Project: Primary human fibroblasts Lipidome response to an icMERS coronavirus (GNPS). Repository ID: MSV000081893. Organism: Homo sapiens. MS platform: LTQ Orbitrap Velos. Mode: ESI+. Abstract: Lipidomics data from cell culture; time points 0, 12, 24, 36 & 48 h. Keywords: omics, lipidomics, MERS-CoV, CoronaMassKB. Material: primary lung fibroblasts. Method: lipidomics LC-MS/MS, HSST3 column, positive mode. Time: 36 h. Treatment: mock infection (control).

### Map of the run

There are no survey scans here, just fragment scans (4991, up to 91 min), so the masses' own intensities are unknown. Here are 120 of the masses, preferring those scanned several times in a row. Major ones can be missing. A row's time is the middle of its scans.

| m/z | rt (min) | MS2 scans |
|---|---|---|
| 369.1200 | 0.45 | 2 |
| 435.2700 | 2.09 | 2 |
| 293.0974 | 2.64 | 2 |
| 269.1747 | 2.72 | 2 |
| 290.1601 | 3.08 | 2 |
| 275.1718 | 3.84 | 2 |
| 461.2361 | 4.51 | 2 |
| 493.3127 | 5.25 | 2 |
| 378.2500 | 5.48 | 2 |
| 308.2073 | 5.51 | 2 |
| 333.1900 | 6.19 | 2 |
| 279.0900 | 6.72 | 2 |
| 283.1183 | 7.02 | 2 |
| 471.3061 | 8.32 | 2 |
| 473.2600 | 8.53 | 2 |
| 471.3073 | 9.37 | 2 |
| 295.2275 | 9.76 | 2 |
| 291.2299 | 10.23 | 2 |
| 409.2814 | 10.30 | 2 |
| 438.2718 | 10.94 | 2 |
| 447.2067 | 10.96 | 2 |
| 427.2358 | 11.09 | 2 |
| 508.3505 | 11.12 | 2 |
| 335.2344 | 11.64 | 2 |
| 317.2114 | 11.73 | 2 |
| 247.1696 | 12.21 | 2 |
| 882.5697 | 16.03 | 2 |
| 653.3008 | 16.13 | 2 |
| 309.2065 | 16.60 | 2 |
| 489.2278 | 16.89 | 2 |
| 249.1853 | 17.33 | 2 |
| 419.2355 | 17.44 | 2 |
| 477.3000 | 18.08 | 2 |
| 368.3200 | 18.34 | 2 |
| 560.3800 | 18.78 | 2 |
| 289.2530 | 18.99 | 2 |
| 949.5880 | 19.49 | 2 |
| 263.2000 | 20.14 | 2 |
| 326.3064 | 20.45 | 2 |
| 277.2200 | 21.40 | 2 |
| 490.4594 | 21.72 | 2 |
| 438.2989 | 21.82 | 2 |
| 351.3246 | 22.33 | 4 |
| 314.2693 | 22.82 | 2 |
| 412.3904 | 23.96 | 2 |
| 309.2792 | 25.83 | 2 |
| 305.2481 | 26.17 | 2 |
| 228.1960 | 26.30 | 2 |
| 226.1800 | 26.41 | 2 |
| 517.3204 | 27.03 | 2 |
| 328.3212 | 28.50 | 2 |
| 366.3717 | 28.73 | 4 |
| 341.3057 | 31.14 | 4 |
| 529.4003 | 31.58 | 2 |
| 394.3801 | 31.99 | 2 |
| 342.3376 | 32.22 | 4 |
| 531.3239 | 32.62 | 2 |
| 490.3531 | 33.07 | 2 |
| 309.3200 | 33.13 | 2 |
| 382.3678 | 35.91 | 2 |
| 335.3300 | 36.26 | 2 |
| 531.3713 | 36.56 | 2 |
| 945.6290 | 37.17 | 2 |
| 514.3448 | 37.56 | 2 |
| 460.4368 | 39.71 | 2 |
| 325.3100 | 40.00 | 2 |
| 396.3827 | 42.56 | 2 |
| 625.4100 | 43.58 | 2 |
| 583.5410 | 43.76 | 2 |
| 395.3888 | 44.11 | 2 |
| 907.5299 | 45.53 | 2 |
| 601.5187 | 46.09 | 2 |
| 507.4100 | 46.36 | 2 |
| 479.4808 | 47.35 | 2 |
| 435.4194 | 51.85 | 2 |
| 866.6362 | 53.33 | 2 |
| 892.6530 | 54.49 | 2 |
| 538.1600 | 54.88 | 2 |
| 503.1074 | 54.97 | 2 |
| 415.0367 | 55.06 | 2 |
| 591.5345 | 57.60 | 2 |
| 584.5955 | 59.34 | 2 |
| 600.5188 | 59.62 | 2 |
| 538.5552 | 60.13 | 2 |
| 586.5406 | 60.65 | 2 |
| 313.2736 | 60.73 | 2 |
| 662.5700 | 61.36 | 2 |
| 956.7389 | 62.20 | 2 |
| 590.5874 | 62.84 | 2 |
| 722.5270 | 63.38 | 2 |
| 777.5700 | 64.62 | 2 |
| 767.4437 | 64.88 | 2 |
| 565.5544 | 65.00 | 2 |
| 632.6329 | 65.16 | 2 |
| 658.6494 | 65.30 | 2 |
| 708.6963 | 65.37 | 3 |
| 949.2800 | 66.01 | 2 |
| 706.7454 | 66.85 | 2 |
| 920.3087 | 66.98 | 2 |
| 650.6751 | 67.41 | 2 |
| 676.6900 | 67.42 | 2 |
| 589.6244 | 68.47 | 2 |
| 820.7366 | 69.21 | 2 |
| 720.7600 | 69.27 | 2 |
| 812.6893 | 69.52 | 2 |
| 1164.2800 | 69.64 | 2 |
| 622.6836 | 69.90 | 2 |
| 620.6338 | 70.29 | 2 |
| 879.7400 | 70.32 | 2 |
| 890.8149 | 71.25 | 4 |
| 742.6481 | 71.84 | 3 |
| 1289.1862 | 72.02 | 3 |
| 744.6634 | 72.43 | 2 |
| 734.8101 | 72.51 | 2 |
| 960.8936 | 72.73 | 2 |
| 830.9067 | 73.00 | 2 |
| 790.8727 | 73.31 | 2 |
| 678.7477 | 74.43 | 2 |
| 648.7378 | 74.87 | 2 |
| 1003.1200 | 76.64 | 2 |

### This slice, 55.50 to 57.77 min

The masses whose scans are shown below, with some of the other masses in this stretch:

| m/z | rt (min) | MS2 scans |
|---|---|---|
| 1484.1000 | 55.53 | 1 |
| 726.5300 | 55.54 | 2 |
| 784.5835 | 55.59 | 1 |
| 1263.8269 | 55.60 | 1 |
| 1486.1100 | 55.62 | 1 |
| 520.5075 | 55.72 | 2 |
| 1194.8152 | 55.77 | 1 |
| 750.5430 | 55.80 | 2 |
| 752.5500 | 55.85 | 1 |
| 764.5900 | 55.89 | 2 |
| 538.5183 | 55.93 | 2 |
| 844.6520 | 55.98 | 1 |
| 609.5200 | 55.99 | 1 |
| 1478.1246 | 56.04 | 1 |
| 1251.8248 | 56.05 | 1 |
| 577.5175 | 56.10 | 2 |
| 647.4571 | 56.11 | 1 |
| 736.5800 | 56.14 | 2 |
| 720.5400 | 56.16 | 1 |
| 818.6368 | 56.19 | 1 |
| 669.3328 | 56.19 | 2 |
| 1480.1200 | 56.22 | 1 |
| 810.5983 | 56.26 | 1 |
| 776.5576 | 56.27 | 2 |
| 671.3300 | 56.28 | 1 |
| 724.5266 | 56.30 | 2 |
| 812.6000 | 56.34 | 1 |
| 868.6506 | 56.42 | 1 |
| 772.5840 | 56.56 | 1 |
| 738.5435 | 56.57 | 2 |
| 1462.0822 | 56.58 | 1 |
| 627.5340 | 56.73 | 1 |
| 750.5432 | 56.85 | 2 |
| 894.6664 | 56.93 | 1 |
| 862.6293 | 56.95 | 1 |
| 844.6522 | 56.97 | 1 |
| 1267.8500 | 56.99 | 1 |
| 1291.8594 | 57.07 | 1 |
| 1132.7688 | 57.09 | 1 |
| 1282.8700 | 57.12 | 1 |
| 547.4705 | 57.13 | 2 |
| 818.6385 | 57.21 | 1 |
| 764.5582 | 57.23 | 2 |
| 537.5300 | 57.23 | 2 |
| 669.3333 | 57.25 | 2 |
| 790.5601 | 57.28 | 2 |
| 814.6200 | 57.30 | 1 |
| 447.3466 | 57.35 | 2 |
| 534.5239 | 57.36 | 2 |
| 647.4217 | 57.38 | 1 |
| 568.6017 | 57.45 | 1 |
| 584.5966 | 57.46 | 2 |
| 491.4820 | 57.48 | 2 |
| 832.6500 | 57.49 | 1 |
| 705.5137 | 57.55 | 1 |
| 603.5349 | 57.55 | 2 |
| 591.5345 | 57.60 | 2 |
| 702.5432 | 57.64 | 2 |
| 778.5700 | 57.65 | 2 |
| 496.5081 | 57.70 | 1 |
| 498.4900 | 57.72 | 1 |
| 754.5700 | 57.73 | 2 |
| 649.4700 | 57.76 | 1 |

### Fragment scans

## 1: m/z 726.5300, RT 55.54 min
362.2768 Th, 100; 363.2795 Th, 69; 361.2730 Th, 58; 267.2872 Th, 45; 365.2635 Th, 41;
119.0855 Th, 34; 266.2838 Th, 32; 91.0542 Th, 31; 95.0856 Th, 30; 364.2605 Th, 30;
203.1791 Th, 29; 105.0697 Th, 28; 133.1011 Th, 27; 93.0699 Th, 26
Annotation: Small ions: 133.1011 C10H13+, 119.0855 C9H11+, 105.0697 C8H9+, 95.0856 C7H11+, 93.0699 C7H9+, 91.0542 C7H7+.

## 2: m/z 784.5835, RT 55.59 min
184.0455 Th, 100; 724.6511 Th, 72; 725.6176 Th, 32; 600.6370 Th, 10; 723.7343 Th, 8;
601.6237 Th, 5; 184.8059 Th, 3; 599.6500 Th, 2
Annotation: Tentative composition C44H83NO8P+.

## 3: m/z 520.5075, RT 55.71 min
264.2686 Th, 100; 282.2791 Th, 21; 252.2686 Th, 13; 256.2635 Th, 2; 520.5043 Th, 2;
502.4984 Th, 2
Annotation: [M+H-H2O]+ of Cer 18:1;O2/16:0, C34H67NO3 (rule-based lipid annotation).
Fragment ions: 520.5043: C34H66NO2+ (precursor) | 282.2791: C18H36NO+ | 264.2686: C18H34N+ | 252.2686: C17H34N+

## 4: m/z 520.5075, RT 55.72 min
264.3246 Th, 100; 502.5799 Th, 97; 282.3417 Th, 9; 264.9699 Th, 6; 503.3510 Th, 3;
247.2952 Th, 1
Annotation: Ion formula C34H66NO2+; adduct and structure open. This scan alone may not settle the call. Some main peaks are unassigned, so the spectrum may be mixed.

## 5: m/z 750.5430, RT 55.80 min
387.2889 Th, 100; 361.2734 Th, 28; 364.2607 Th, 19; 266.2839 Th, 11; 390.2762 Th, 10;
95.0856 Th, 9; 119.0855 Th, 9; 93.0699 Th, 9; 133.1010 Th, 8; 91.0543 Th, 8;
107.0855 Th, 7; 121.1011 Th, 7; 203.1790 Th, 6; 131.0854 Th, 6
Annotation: Ion formula C43H77NO7P+; adduct and structure open. Class: Glycerophospholipids.
Fragment ions: 387.2889: C25H39O3+ | 364.2607: C18H39NO4P+ | 361.2734: C23H37O3+ | 266.2839: C18H36N+ | 203.1790: C15H23+ | 133.1010: C10H13+ | 131.0854: C10H11+ | 121.1011: C9H13+ | 119.0855: C9H11+ | 107.0855: C8H11+ | 95.0856: C7H11+ | 93.0699: C7H9+ | 91.0543: C7H7+

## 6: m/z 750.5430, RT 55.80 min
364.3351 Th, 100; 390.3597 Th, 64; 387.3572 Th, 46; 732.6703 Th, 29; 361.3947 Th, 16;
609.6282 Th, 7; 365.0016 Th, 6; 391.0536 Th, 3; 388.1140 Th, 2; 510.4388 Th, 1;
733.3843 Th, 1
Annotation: Ion formula C43H77NO7P+; adduct and structure open. Class: Glycerophospholipids. This scan alone may not settle the call.
Fragment ions: 390.3597: C22H48NO4+

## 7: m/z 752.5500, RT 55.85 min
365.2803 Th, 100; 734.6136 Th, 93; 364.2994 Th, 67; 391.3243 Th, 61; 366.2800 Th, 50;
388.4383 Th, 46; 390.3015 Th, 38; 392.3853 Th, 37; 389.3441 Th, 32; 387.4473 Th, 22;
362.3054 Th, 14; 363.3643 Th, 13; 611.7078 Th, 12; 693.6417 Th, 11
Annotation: Tentative composition C43H77NO7P+. The selected precursor is its M+2 isotope peak.

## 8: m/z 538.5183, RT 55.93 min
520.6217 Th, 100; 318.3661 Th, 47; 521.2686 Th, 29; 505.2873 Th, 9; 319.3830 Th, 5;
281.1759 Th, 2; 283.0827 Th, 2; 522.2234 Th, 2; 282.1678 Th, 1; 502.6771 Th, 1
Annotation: Tentative composition C34H68NO3+. This scan alone may not settle the call. Some main peaks are unassigned, so the spectrum may be mixed.

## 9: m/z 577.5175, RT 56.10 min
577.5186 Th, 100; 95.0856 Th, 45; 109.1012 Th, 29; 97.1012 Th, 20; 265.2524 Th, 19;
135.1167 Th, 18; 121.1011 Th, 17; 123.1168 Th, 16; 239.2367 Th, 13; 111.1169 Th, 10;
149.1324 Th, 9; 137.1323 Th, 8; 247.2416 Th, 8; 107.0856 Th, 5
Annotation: Ion formula C37H69O4+; adduct and structure open.
Fragment ions: 577.5186: C37H69O4+ (precursor) | 265.2524: C18H33O+ | 247.2416: C18H31+ | 239.2367: C16H31O+ | 149.1324: C11H17+ | 137.1323: C10H17+ | 135.1167: C10H15+ | 123.1168: C9H15+ | 121.1011: C9H13+ | 111.1169: C8H15+ | 109.1012: C8H13+ | 107.0856: C8H11+ | 97.1012: C7H13+ | 95.0856: C7H11+

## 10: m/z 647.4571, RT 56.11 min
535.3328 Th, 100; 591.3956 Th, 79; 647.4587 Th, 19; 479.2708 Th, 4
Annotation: [M+H]+ of C42H63O3P; probably Irgafos 168, CC(C)(C)c1ccc(OP(Oc2ccc(C(C)(C)C)cc2C(C)(C)C)Oc2ccc(C(C)(C)C)cc2C(C)(C)C)c(C(C)(C)C)c1 or a near isomer.
Fragment ions: 647.4587: C42H64O3P+ (precursor) | 591.3956: C38H56O3P+ | 535.3328: C34H48O3P+ | 479.2708: C30H40O3P+
Ranked candidates for C42H63O3P [M+H]+: Irgafos 168, CC(C)(C)c1ccc(OP(Oc2ccc(C(C)(C)C)cc2C(C)(C)C)Oc2ccc(C(C)(C)C)cc2C(C)(C)C)c(C(C)(C)C)c1, p=0.41 | none of these, p=0.59

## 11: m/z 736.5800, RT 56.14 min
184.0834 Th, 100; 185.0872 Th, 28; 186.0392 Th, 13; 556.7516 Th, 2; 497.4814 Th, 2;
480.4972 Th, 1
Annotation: Tentative composition C40H83NO8P+. This scan alone may not settle the call. Some main peaks are unassigned, so the spectrum may be mixed.

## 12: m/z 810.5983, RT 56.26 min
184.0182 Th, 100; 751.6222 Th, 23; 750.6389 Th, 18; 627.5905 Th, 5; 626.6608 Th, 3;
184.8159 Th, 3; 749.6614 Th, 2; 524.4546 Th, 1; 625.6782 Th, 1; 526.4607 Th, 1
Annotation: Tentative composition C46H85NO8P+. This scan alone may not settle the call. Some main peaks are unassigned, so the spectrum may be mixed.

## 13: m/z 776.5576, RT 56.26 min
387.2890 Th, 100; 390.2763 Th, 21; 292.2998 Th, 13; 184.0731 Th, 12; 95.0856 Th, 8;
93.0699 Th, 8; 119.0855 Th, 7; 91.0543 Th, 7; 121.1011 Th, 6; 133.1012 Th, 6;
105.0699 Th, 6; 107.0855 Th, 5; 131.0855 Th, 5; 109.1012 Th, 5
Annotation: Ion formula C45H79NO7P+; adduct and structure open. Class: Glycerophospholipids.
Fragment ions: 387.2890: C25H39O3+ | 292.2998: C20H38N+ | 184.0731: C5H15NO4P+ | 133.1012: C10H13+ | 131.0855: C10H11+ | 121.1011: C9H13+ | 119.0855: C9H11+ | 109.1012: C8H13+ | 107.0855: C8H11+ | 105.0699: C8H9+ | 95.0856: C7H11+ | 93.0699: C7H9+ | 91.0543: C7H7+

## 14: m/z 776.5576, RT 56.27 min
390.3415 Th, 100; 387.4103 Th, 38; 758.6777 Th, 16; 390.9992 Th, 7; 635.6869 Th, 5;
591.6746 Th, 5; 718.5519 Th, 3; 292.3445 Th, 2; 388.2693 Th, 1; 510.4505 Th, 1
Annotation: Ion formula C45H79NO7P+; adduct and structure open. This scan alone may not settle the call.

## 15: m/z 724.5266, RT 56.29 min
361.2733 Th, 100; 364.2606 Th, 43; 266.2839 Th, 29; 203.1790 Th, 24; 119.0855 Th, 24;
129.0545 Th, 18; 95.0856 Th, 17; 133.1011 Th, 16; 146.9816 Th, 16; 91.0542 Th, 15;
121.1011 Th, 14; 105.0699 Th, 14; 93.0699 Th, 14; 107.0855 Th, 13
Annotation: Ion formula C41H75NO7P+; adduct and structure open. Class: Glycerophospholipids.
Fragment ions: 364.2606: C18H39NO4P+ | 361.2733: C23H37O3+ | 266.2839: C18H36N+ | 203.1790: C15H23+ | 133.1011: C10H13+ | 129.0545: C6H9O3+ | 121.1011: C9H13+ | 119.0855: C9H11+ | 107.0855: C8H11+ | 105.0699: C8H9+ | 95.0856: C7H11+ | 93.0699: C7H9+ | 91.0542: C7H7+

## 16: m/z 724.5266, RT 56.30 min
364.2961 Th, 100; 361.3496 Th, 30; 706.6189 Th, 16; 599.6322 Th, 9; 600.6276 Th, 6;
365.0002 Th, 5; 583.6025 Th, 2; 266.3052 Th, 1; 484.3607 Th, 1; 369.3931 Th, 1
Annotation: Likely the lipid PE 36:3 (C41H76NO8P, [M+H-H2O]+). This scan alone may not settle the call.
Fragment ions: 364.2961: C19H43NO3P+

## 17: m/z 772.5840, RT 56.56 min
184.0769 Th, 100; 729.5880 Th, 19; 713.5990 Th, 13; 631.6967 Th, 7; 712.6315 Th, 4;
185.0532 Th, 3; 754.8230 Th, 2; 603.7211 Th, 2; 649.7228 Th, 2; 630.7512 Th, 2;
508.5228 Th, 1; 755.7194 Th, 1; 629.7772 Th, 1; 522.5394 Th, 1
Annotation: C43H83NO8P+; most likely C43H82NO8P as [M+H]+. No structure assigned. Class: Glycerophospholipids.
Fragment ions: 184.0769: C12H10NO+

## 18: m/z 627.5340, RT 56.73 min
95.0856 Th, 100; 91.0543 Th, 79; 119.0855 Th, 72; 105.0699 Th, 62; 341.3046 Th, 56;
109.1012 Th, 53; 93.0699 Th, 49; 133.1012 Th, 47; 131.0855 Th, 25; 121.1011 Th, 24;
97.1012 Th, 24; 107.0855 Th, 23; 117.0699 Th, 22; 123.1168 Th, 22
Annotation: C41H71O4+; most likely C41H72O5 as [M+H-H2O]+. No structure assigned. Class: Glycerolipids.
Fragment ions: 341.3046: C21H41O3+ | 133.1012: C10H13+ | 131.0855: C10H11+ | 123.1168: C9H15+ | 121.1011: C9H13+ | 119.0855: C9H11+ | 117.0699: C9H9+ | 109.1012: C8H13+ | 107.0855: C8H11+ | 105.0699: C8H9+ | 97.1012: C7H13+ | 95.0856: C7H11+ | 93.0699: C7H9+ | 91.0543: C7H7+

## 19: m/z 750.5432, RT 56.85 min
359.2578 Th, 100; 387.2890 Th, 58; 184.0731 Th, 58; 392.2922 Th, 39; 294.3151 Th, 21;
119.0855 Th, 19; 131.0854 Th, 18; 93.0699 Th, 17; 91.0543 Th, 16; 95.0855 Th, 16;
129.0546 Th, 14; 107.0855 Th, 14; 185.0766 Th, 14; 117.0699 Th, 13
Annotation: Ion formula C43H77NO7P+; adduct and structure open. Class: Glycerophospholipids.
Fragment ions: 387.2890: C25H39O3+ | 359.2578: C23H35O3+ | 294.3151: C20H40N+ | 184.0731: C5H15NO4P+ | 131.0854: C10H11+ | 129.0546: C6H9O3+ | 119.0855: C9H11+ | 117.0699: C9H9+ | 107.0855: C8H11+ | 95.0855: C7H11+ | 93.0699: C7H9+ | 91.0543: C7H7+

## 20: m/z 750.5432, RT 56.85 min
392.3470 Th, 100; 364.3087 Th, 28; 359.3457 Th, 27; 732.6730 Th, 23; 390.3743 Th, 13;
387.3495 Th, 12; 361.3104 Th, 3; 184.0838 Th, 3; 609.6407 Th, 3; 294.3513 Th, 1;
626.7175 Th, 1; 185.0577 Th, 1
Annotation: Tentative composition C43H77NO7P+. This scan alone may not settle the call.

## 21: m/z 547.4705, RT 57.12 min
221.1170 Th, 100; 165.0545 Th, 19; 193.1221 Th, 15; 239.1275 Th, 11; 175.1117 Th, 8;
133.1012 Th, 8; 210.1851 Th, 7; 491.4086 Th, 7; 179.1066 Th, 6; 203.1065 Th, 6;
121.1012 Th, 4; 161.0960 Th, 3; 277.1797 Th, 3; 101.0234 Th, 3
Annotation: Tentative composition C35H63O4+.
Fragment ions: 491.4086: C31H55O4+ | 239.1275: C13H19O4+ | 221.1170: C13H17O3+ | 203.1065: C13H15O2+ | 193.1221: C12H17O2+ | 179.1066: C11H15O2+ | 175.1117: C12H15O+ | 165.0545: C9H9O3+ | 133.1012: C10H13+

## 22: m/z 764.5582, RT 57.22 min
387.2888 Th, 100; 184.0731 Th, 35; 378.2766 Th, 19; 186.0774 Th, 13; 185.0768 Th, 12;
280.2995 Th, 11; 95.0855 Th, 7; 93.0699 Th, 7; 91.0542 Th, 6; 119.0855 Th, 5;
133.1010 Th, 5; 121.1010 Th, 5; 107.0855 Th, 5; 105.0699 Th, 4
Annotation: Ion formula C44H79NO7P+; adduct and structure open. Class: Glycerophospholipids.
Fragment ions: 387.2888: C25H39O3+ | 280.2995: C19H38N+ | 186.0774: C8H12NO4+ | 184.0731: C5H15NO4P+ | 133.1010: C10H13+ | 121.1010: C9H13+ | 119.0855: C9H11+ | 107.0855: C8H11+ | 105.0699: C8H9+ | 95.0855: C7H11+ | 93.0699: C7H9+ | 91.0542: C7H7+

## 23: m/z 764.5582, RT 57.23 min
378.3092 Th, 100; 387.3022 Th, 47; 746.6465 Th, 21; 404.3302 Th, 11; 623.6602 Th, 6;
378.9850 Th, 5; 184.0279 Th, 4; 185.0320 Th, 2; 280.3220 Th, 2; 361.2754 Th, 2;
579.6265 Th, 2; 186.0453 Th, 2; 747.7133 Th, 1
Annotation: Tentative composition C44H79NO7P+. This scan alone may not settle the call.

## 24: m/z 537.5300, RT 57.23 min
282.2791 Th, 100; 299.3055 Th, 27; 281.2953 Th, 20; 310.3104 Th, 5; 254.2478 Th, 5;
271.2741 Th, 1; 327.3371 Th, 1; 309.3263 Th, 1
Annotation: C34H69N2O2+; most likely C34H68N2O2 as [M+H]+. No structure assigned. Class: Fatty Acyls.
Fragment ions: 310.3104: C20H40NO+ | 299.3055: C18H39N2O+ | 282.2791: C18H36NO+ | 281.2953: C18H37N2+ | 254.2478: C16H32NO+

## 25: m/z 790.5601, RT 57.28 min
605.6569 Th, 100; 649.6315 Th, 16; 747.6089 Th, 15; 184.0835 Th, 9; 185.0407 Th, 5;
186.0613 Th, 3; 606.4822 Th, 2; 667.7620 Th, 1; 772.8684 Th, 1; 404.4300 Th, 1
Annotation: Tentative composition C42H81NO10P+. This scan alone may not settle the call. Some main peaks are unassigned, so the spectrum may be mixed.

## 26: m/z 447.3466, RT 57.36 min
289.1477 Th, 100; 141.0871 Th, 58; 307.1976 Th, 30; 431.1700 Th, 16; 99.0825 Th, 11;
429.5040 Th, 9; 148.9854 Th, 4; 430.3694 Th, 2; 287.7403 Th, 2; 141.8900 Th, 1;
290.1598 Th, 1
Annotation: Tentative composition C28H47O4+. Some main peaks are unassigned, so the spectrum may be mixed.

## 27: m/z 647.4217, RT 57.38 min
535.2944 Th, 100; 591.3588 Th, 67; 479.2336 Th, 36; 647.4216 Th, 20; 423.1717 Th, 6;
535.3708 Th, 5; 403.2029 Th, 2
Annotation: Mass differences fit C4H8 to 591.3588. Candidate ion formulas, none certain: C41H60O4P+, score 0.14.

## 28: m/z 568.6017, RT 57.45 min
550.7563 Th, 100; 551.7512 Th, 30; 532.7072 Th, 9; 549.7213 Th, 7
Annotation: Tentative composition C37H78NO2+. This scan alone may not settle the call.

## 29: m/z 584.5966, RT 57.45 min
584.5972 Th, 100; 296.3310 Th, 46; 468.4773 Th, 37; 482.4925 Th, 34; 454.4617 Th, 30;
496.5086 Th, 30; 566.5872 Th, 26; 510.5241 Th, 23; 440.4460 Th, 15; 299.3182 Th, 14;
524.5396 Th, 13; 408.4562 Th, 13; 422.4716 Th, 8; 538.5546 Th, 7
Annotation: Tentative composition C37H78NO3+.
Fragment ions: 584.5972: C37H78NO3+ (precursor) | 566.5872: C37H76NO2+ | 538.5546: C35H72NO2+ | 524.5396: C34H70NO2+ | 510.5241: C33H68NO2+ | 496.5086: C32H66NO2+ | 482.4925: C31H64NO2+ | 468.4773: C30H62NO2+ | 454.4617: C29H60NO2+ | 440.4460: C28H58NO2+ | 422.4716: C29H60N+ | 408.4562: C28H58N+ | 296.3310: C20H42N+

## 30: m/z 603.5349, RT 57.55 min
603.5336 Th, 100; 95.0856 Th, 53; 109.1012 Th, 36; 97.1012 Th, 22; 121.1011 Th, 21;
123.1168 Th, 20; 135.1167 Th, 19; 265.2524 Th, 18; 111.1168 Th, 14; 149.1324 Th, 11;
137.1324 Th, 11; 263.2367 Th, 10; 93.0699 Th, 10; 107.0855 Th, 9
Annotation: C39H71O4+; most likely C39H72O5 as [M+H-H2O]+. No structure assigned. Class: Glycerolipids.
Fragment ions: 603.5336: C39H71O4+ (precursor) | 265.2524: C18H33O+ | 263.2367: C18H31O+ | 149.1324: C11H17+ | 137.1324: C10H17+ | 135.1167: C10H15+ | 123.1168: C9H15+ | 121.1011: C9H13+ | 111.1168: C8H15+ | 109.1012: C8H13+ | 107.0855: C8H11+ | 97.1012: C7H13+ | 95.0856: C7H11+ | 93.0699: C7H9+

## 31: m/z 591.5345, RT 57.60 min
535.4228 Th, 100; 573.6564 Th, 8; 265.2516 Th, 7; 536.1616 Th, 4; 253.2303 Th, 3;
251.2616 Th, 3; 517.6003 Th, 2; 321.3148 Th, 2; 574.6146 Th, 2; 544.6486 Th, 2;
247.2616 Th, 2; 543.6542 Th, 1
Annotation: Tentative composition C38H71O4+. This scan alone may not settle the call. Some main peaks are unassigned, so the spectrum may be mixed.

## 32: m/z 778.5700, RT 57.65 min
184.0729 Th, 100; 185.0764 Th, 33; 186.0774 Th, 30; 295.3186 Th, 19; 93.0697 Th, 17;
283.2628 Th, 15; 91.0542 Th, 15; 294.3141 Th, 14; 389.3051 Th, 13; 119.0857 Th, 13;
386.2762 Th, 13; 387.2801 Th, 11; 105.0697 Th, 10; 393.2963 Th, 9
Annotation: The ion is best explained as C45H81NO7P+.
Fragment ions: 389.3051: C25H41O3+ | 294.3141: C20H40N+ | 283.2628: C18H35O2+ | 184.0729: C5H15NO4P+ | 119.0857: C9H11+ | 105.0697: C8H9+ | 93.0697: C7H9+ | 91.0542: C7H7+

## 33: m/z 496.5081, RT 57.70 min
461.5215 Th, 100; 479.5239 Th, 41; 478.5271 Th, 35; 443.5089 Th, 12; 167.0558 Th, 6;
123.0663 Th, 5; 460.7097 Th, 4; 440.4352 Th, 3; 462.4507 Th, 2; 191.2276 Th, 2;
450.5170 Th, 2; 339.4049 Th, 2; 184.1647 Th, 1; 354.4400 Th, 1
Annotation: Likely inorganic or metal-containing ion.

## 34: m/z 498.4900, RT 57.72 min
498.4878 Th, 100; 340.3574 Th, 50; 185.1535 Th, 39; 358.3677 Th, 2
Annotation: Tentative composition C31H64NO3+.
Fragment ions: 498.4878: C31H64NO3+ (precursor) | 358.3677: C22H48NO2+ | 340.3574: C22H46NO+ | 185.1535: C11H21O2+
Ranked candidates for C31H63NO3 [M+H]+: 6-[methyl(6-nonoxyhexyl)amino]hexyl nonanoate, CCCCCCCCCOCCCCCCN(C)CCCCCCOC(=O)CCCCCCCC, p=0.18 | none of these, p=0.82

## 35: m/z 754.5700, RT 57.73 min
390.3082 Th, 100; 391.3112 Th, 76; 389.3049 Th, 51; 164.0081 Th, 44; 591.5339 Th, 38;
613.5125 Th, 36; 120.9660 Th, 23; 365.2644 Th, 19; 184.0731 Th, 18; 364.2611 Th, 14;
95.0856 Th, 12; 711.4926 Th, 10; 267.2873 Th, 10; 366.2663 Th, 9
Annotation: Tentative composition C43H81NO7P+. This scan alone may not settle the call.
Fragment ions: 591.5339: C38H71O4+ | 389.3049: C25H41O3+ | 184.0731: C5H15NO4P+ | 95.0856: C7H11+

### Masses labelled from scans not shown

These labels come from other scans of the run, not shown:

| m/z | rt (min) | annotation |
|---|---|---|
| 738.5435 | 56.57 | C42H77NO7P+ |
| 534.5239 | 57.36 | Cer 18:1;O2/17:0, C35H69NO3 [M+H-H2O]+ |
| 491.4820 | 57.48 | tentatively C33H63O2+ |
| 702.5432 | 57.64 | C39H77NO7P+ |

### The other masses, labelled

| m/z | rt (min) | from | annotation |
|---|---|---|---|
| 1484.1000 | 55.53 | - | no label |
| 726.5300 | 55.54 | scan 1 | no label |
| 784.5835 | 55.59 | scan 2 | tentatively C44H83NO8P+ |
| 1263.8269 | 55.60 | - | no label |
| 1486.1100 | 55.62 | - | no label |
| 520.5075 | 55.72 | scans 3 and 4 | Cer 18:1;O2/16:0, C34H67NO3 [M+H-H2O]+ |
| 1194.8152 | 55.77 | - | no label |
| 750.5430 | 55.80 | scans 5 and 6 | C43H77NO7P+ |
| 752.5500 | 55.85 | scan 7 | perhaps an isotope peak of C43H77NO7P+ |
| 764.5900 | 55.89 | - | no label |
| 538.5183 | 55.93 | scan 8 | tentatively C34H68NO3+ (the spectrum may be mixed) |
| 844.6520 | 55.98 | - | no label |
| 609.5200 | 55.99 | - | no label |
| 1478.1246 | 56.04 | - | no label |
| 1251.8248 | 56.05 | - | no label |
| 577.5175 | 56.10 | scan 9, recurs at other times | C37H69O4+ (perhaps background, or a peak's tail) |
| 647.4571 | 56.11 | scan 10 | likely Irgafos 168 or an isomer, C42H63O3P [M+H]+, usually a lab contaminant |
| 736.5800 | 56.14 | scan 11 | tentatively C40H83NO8P+ (the spectrum may be mixed) |
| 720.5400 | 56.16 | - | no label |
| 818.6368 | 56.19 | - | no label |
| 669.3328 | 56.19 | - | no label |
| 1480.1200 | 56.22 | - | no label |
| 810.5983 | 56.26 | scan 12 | tentatively C46H85NO8P+ (the spectrum may be mixed) |
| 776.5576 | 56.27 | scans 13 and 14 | C45H79NO7P+ |
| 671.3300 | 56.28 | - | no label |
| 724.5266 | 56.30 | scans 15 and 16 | likely PE 36:3, C41H76NO8P [M+H-H2O]+ |
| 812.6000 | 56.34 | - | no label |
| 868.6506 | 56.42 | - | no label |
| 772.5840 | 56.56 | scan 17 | probably C43H82NO8P [M+H]+ |
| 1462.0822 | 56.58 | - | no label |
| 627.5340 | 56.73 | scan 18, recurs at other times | probably C41H72O5 [M+H-H2O]+ (perhaps background, or a peak's tail) |
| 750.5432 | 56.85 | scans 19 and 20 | C43H77NO7P+ |
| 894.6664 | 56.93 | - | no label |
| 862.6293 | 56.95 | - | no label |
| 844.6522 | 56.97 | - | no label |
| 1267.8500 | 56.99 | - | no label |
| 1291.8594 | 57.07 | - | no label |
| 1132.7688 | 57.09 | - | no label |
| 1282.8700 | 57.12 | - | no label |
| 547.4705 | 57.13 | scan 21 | tentatively C35H63O4+ |
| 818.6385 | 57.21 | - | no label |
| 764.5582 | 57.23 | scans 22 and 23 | C44H79NO7P+ |
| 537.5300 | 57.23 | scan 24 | probably C34H68N2O2 [M+H]+ |
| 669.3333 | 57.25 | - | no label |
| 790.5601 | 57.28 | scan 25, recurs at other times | tentatively C42H81NO10P+ (the spectrum may be mixed) (perhaps background, or a peak's tail) |
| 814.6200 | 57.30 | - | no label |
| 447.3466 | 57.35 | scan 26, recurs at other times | tentatively C28H47O4+ (the spectrum may be mixed) (perhaps background, or a peak's tail) |
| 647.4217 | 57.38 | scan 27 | no label |
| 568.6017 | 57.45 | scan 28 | tentatively C37H78NO2+ |
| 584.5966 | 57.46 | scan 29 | tentatively C37H78NO3+ |
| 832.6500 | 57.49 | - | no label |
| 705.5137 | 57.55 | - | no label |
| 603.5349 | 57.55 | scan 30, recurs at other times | probably C39H72O5 [M+H-H2O]+ (perhaps background, or a peak's tail) |
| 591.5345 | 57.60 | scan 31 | tentatively C38H71O4+ (the spectrum may be mixed) |
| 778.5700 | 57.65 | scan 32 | C45H81NO7P+ |
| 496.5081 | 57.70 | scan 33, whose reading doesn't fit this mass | no label |
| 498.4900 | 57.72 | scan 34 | tentatively C31H64NO3+ |
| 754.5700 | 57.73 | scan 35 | tentatively C43H81NO7P+ |
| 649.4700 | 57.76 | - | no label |